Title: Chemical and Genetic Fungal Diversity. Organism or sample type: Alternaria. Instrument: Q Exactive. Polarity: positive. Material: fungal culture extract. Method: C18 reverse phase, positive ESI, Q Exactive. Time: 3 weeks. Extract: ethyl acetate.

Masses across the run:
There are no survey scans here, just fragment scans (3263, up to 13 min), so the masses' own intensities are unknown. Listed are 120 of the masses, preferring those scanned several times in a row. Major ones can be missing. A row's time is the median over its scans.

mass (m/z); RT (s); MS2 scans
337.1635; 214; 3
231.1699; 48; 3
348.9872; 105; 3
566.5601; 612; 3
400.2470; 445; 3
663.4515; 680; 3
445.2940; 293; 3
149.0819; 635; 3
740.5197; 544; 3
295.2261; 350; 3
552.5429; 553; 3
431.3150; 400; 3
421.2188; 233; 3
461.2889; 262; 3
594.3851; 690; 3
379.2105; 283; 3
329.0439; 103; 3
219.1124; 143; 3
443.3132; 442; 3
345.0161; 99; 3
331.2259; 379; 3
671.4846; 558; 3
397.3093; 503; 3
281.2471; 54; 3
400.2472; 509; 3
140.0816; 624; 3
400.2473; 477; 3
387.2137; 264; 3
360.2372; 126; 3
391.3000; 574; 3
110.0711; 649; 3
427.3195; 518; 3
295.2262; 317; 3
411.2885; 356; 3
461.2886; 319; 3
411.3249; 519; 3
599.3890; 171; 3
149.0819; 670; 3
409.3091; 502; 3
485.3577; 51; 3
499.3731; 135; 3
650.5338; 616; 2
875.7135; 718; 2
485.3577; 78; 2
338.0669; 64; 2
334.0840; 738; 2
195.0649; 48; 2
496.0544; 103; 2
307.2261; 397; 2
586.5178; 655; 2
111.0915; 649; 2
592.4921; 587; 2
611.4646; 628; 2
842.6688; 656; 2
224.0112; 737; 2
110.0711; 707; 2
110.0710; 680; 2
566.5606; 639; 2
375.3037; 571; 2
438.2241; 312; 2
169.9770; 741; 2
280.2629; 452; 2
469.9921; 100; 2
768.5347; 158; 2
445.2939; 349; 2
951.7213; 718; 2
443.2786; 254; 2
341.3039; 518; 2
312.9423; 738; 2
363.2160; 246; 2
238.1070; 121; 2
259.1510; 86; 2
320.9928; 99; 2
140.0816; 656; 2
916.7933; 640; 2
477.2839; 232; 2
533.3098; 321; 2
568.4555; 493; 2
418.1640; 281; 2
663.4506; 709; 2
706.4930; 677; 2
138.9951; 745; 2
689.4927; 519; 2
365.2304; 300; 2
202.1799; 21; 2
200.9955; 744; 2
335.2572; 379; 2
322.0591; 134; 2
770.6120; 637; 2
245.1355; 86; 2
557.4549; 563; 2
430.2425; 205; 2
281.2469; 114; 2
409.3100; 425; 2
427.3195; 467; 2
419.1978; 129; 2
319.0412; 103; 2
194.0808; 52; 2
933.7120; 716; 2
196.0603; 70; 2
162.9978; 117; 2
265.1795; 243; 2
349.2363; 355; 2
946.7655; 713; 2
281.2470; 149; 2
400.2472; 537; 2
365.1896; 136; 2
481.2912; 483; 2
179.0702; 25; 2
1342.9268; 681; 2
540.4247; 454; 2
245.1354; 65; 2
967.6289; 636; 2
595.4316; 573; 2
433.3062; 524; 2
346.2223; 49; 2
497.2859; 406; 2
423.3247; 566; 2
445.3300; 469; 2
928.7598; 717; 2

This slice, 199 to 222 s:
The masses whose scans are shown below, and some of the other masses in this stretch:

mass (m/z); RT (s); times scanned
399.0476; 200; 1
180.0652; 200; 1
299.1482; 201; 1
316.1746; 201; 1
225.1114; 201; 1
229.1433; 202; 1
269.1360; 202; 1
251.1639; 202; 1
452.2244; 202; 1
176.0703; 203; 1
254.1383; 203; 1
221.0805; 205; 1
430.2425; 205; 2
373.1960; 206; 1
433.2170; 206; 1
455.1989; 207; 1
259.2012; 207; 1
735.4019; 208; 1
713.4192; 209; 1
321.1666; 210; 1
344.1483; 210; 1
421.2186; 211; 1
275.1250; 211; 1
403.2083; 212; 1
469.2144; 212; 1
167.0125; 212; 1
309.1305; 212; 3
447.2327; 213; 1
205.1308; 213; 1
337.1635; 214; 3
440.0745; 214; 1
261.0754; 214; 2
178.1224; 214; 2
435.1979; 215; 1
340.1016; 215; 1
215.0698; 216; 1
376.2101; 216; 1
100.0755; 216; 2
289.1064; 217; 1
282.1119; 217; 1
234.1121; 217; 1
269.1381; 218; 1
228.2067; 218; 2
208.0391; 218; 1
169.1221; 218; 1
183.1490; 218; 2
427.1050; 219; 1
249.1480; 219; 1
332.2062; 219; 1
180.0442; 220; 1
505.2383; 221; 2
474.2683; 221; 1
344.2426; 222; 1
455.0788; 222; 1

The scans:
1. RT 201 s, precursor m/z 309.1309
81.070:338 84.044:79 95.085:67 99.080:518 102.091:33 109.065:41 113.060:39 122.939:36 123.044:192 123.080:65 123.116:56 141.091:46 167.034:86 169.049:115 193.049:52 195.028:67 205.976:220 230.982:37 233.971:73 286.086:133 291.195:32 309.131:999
Tentative composition C14H22NaO6+. A better scan would help confirm this.
Peaks: 81.070 C6H9+; 95.085 C7H11+; 99.080 C6H11O+; 109.065 C7H9O+; 113.060 C6H9O2+; 123.044 C7H7O2+; 123.080 C8H11O+; 123.116 C9H15+; 141.091 C8H13O2+; 167.034 C8H7O4+; 169.049 C8H9O4+; 309.131 precursor

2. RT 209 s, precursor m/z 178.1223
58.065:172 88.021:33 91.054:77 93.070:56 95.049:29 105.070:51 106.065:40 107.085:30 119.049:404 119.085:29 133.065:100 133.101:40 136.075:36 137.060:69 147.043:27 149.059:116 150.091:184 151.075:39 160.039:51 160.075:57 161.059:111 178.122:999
Ion C11H16NO+, likely [M+H]+ of C11H15NO; structure open.
Peaks: 58.065 C3H8N+; 91.054 C7H7+; 93.070 C7H9+; 95.049 C6H7O+; 105.070 C8H9+; 106.065 C7H8N+; 107.085 C8H11+; 119.049 C8H7O+; 119.085 C9H11+; 133.065 C9H9O+; 133.101 C10H13+; 136.075 C8H10NO+; 150.091 C9H12NO+; 178.122 precursor

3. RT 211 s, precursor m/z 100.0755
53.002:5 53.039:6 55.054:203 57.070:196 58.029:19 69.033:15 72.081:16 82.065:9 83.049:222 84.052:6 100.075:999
The ion is C5H10NO+.
Peaks: 55.054 C4H7+; 57.070 C4H9+; 58.029 C2H4NO+; 69.033 C4H5O+; 72.081 C4H10N+; 82.065 C5H8N+; 83.049 C5H7O+; 100.075 precursor

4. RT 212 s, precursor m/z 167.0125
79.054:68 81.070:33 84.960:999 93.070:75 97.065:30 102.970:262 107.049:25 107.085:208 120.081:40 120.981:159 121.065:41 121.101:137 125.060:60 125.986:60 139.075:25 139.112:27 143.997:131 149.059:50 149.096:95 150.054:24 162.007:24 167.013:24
Likely inorganic or metal-containing ion. A better scan would help confirm this.

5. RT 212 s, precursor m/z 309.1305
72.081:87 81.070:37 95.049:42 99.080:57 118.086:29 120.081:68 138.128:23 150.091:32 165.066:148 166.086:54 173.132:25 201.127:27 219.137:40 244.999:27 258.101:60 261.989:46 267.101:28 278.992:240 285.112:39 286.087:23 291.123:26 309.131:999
Small ions: 166.086 C9H12NO2+, 150.091 C9H12NO+, 138.128 C9H16N+, 120.081 C8H10N+, 118.086 C5H12NO2+, 99.080 C6H11O+, 95.049 C6H7O+, 81.070 C6H9+, 72.081 C4H10N+. Possible markers: 120.081 (phenylalanine immonium).

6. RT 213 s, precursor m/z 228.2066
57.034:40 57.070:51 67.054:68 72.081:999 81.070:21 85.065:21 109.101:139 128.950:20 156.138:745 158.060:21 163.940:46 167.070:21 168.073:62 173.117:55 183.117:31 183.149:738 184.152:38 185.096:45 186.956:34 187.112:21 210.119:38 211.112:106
The ion is C12H26N3O+. A better scan would help confirm this.
Peaks: 57.034 C3H5O+; 57.070 C4H9+; 67.054 C5H7+; 72.081 C4H10N+; 109.101 C8H13+; 156.138 C9H18NO+; 183.149 C10H19N2O+

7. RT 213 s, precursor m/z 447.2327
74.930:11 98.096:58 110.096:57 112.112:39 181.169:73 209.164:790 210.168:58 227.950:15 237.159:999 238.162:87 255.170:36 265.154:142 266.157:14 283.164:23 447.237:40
Formula candidates: C20H35N2O9+, score 0.69. If C20H35N2O9+: assigned ions: 265.154 C14H21N2O3+, 237.159 C13H21N2O2+, 209.164 C12H21N2O+, 181.169 C11H21N2+, 110.096 C7H12N+, 98.096 C6H12N+.

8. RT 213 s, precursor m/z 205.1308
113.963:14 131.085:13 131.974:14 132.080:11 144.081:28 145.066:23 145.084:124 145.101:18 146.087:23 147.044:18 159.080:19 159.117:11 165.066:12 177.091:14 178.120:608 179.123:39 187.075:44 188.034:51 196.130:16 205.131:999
The ion is C10H18N2NaO+. A better scan would help confirm this.
Peaks: 178.120 C9H17NNaO+; 205.131 precursor

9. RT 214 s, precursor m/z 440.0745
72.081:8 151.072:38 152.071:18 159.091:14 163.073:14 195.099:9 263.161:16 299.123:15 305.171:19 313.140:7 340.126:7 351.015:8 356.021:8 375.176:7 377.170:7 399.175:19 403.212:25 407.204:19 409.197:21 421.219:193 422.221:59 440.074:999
Small ions: 159.091 C10H11N2+, 152.071 C8H10NO2+.

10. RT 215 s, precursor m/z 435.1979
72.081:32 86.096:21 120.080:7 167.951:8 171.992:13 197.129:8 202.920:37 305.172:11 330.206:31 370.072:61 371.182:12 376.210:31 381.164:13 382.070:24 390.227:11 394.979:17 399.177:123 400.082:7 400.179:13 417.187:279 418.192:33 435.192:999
Neutral losses: H2O to 417.187, 2 H2O to 399.177. Small ions: 86.096 C5H12N+, 72.081 C4H10N+.

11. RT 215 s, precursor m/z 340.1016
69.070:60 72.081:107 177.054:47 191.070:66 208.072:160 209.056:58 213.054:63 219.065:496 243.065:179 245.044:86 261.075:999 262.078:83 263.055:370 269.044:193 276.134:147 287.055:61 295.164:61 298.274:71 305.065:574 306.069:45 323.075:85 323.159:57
Ion C15H18NO8+, likely [M+NH4]+ of C15H14O8; structure open.
Peaks: 69.070 C5H9+; 177.054 C10H9O3+; 191.070 C11H11O3+; 213.054 C13H9O3+; 219.065 C12H11O4+; 243.065 C14H11O4+; 245.044 C13H9O5+; 261.075 C14H13O5+; 263.055 C13H11O6+; 269.044 C15H9O5+; 287.055 C15H11O6+; 305.065 C15H13O7+; 323.075 C15H15O8+
Candidates for C15H14O8 [M+NH4]+, with the chance of each: 0.30 COc1cc(O)c(C(=O)O)c(C2=CC(=O)OC2(C)CC(=O)O)c1; 0.16 COc1cc(O)c2c(c1)C1(CC(=O)O)OC(=O)CC1(C)OC2=O; 0.14 COc1cc(O)c2c(c1)C(=CC(=O)O)C(C)(CC(=O)O)OC2=O; 0.06 COc1cc(O)c2c(c1)C1(CC(=O)OC1(C)CC(=O)O)OC2=O; 0.34 other

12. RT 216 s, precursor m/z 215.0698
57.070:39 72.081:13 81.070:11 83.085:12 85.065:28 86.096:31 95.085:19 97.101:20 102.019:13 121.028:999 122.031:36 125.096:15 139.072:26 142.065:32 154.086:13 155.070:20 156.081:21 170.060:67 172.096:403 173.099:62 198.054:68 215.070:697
Ion C13H11O3+, likely [M+H]+ of C13H10O3; structure open.
Peaks: 121.028 C7H5O2+; 215.070 precursor

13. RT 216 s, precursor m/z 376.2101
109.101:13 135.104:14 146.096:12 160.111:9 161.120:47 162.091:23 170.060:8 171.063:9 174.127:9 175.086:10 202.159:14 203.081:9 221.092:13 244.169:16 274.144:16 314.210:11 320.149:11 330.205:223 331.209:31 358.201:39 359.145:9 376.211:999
Tentative composition C21H30NO5+.
Peaks: 109.101 C8H13+; 146.096 C10H12N+; 160.111 C11H14N+; 161.120 C11H15N+•; 162.091 C10H12NO+; 202.159 C14H20N+; 244.169 C16H22NO+; 274.144 C16H20NO3+; 314.210 C20H28NO2+; 320.149 C17H22NO5+; 330.205 C20H28NO3+; 358.201 C21H28NO4+; 376.211 precursor
Candidates for C21H29NO5 [M+H]+, with the chance of each: 0.20 CCC1C2C(CCCN3C(C4CCC(=O)O4)CCC23)OC12C=C(C)C(=O)O2; 0.80 other

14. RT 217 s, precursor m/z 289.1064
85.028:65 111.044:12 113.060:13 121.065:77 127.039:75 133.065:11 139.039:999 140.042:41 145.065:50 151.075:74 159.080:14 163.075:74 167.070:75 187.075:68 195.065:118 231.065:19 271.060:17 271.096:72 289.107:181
Ion C16H17O5+, likely [M+H]+ of C16H16O5; structure open.
Peaks: 85.028 C4H5O2+; 121.065 C8H9O+; 127.039 C6H7O3+; 139.039 C7H7O3+; 145.065 C10H9O+; 151.075 C9H11O2+; 163.075 C10H11O2+; 167.070 C9H11O3+; 187.075 C12H11O2+; 195.065 C10H11O4+; 271.096 C16H15O4+; 289.107 precursor

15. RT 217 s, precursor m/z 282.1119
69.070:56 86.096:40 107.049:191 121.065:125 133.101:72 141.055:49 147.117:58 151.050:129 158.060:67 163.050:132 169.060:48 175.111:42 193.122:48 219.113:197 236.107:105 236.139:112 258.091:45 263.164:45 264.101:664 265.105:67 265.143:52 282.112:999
Tentative composition C17H16NO3+.
Peaks: 69.070 C5H9+; 107.049 C7H7O+; 121.065 C8H9O+; 141.055 C7H9O3+; 158.060 C10H8NO+; 236.107 C16H14NO+; 264.101 C17H14NO2+; 282.112 precursor

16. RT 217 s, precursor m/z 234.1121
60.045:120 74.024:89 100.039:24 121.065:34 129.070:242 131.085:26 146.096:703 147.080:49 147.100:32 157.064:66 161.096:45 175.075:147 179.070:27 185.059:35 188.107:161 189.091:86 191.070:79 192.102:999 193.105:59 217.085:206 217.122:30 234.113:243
Ion C13H16NO3+, likely [M+H]+ of C13H15NO3; structure open.
Peaks: 60.045 C2H6NO+; 74.024 C2H4NO2+; 129.070 C10H9+; 146.096 C10H12N+; 147.080 C10H11O+; 157.064 C11H9O+; 161.096 C11H13O+; 175.075 C11H11O2+; 188.107 C12H14NO+; 189.091 C12H13O2+; 191.070 C11H11O3+; 192.102 C11H14NO2+; 217.085 C13H13O3+; 234.113 precursor

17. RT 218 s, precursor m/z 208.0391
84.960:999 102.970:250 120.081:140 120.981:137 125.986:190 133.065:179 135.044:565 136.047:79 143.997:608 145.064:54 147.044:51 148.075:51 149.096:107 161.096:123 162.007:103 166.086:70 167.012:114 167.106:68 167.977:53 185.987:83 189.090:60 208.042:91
Not annotated.

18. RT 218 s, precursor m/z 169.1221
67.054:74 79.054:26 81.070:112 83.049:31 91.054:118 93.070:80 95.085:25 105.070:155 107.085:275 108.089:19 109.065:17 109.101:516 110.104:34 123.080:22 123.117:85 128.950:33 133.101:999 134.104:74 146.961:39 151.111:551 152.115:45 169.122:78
The ion is C10H17O2+. Class: Lactones.
Peaks: 67.054 C5H7+; 81.070 C6H9+; 91.054 C7H7+; 93.070 C7H9+; 105.070 C8H9+; 107.085 C8H11+; 109.101 C8H13+; 123.117 C9H15+; 133.101 C10H13+; 151.111 C10H15O+; 169.122 precursor

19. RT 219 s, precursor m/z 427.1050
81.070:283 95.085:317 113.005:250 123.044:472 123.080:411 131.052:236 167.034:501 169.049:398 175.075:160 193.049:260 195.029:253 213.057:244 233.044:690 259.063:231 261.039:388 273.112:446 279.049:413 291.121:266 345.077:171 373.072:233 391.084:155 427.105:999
The ion is C19H23O9S+.
Peaks: 81.070 C6H9+; 95.085 C7H11+; 113.005 C5H5OS+; 123.044 C7H7O2+; 123.080 C8H11O+; 131.052 C6H11OS+; 167.034 C8H7O4+; 169.049 C8H9O4+; 175.075 C11H11O2+; 193.049 C10H9O4+; 195.029 C9H7O5+; 213.057 C10H13O3S+; 233.044 C12H9O5+; 259.063 C11H15O5S+; 261.039 C13H9O6+; 273.112 C16H17O4+; 279.049 C13H11O7+; 291.121 C16H19O5+; 373.072 C19H17O6S+; 391.084 C19H19O7S+; 427.105 precursor

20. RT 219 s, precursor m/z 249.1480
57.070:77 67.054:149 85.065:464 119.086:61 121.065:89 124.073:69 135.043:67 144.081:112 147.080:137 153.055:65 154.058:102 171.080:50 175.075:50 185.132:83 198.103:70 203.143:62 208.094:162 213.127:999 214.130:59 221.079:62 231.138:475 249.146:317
The ion is C15H21O3+.
Peaks: 57.070 C4H9+; 67.054 C5H7+; 85.065 C5H9O+; 119.086 C9H11+; 121.065 C8H9O+; 135.043 C8H7O2+; 147.080 C10H11O+; 153.055 C8H9O3+; 171.080 C12H11O+; 175.075 C11H11O2+; 185.132 C14H17+; 203.143 C14H19O+; 213.127 C15H17O+; 231.138 C15H19O2+; 249.146 precursor

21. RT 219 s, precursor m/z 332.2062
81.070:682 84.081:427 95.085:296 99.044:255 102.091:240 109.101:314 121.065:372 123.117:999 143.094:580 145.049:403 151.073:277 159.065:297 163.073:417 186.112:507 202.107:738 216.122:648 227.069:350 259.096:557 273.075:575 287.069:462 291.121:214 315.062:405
The ion is C16H30NO6+. This ion alone may not settle the call.
Peaks: 81.070 C6H9+; 84.081 C5H10N+; 95.085 C7H11+; 99.044 C5H7O2+; 102.091 C5H12NO+; 109.101 C8H13+; 121.065 C8H9O+; 123.117 C9H15+; 145.049 C6H9O4+; 159.065 C7H11O4+; 186.112 C9H16NO3+; 202.107 C9H16NO4+; 216.122 C10H18NO4+

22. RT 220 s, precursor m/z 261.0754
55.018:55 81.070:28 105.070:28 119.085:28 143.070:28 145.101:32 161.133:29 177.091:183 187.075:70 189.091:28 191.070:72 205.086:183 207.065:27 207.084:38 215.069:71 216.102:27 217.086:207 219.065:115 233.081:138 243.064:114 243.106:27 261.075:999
The ion is C14H13O5+.
Peaks: 55.018 C3H3O+; 81.070 C6H9+; 105.070 C8H9+; 145.101 C11H13+; 177.091 C11H13O2+; 187.075 C12H11O2+; 189.091 C12H13O2+; 191.070 C11H11O3+; 205.086 C12H13O3+; 207.065 C11H11O4+; 215.069 C13H11O3+; 217.086 C13H13O3+; 219.065 C12H11O4+; 233.081 C13H13O4+; 243.064 C14H11O4+; 261.075 precursor

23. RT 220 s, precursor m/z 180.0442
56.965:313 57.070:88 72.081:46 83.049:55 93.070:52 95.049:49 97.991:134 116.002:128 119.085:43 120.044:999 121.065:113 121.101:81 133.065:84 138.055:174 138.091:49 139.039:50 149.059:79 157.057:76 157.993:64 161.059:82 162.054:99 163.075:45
Small ions: 57.070 C4H9+.

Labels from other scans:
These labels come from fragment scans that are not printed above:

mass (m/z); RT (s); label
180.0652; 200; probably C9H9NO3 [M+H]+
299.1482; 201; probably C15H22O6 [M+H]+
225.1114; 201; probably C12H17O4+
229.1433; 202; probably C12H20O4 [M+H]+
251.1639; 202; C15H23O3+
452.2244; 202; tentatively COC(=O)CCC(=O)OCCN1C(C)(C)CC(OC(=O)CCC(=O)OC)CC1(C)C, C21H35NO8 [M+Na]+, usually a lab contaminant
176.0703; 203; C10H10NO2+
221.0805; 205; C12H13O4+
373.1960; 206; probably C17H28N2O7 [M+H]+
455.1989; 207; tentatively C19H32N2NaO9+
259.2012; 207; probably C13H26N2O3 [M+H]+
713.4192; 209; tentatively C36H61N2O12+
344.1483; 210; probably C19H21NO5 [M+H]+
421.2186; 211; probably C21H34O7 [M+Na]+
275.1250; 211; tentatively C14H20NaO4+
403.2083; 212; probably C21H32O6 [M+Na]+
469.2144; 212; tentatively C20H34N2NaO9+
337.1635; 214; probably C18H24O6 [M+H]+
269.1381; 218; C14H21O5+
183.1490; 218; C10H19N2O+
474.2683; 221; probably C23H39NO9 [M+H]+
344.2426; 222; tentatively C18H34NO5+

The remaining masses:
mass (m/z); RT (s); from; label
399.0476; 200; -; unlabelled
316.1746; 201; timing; probably [M+NH4]+ of the molecule that gives 299.1482 (C15H22O6)
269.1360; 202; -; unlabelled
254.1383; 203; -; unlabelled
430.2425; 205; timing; probably [M+H]+ of the molecule that gives 452.2244 (C21H35NO8), usually a lab contaminant
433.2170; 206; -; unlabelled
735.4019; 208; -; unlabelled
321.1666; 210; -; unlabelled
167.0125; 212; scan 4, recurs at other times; probably an inorganic or metal-containing ion (perhaps background, or a peak's tail)
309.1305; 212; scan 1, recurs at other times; tentatively C14H22NaO6+ (perhaps background, or a peak's tail)
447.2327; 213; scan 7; unlabelled
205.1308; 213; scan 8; probably C10H18N2NaO+
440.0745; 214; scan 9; unlabelled
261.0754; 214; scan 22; C14H13O5+
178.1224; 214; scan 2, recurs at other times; probably C11H15NO [M+H]+ (perhaps background, or a peak's tail)
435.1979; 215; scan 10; unlabelled
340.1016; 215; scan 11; probably C15H14O8 [M+NH4]+
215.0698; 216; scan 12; probably C13H10O3 [M+H]+
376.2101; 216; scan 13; tentatively C21H30NO5+
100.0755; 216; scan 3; C5H10NO+
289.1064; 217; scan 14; probably C16H16O5 [M+H]+
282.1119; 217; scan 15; tentatively C17H16NO3+
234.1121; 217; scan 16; probably C13H15NO3 [M+H]+
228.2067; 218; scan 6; probably C12H26N3O+
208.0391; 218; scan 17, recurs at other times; unlabelled (perhaps background, or a peak's tail)
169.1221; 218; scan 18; C10H17O2+
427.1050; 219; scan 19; C19H23O9S+
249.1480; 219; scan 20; C15H21O3+
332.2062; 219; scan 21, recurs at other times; probably C16H30NO6+ (perhaps background, or a peak's tail)
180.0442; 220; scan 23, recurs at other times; unlabelled (perhaps background, or a peak's tail)
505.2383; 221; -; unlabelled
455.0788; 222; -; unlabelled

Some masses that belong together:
- At 201 s, 2 masses probably come from one molecule, C15H22O6: 299.1482 [M+H]+ and 316.1746 [M+NH4]+.
- At 202 s, 2 masses probably come from one molecule, tentatively COC(=O)CCC(=O)OCCN1C(C)(C)CC(OC(=O)CCC(=O)OC)CC1(C)C (C21H35NO8), usually a lab contaminant: 452.2244 [M+Na]+ and 430.2425 [M+H]+.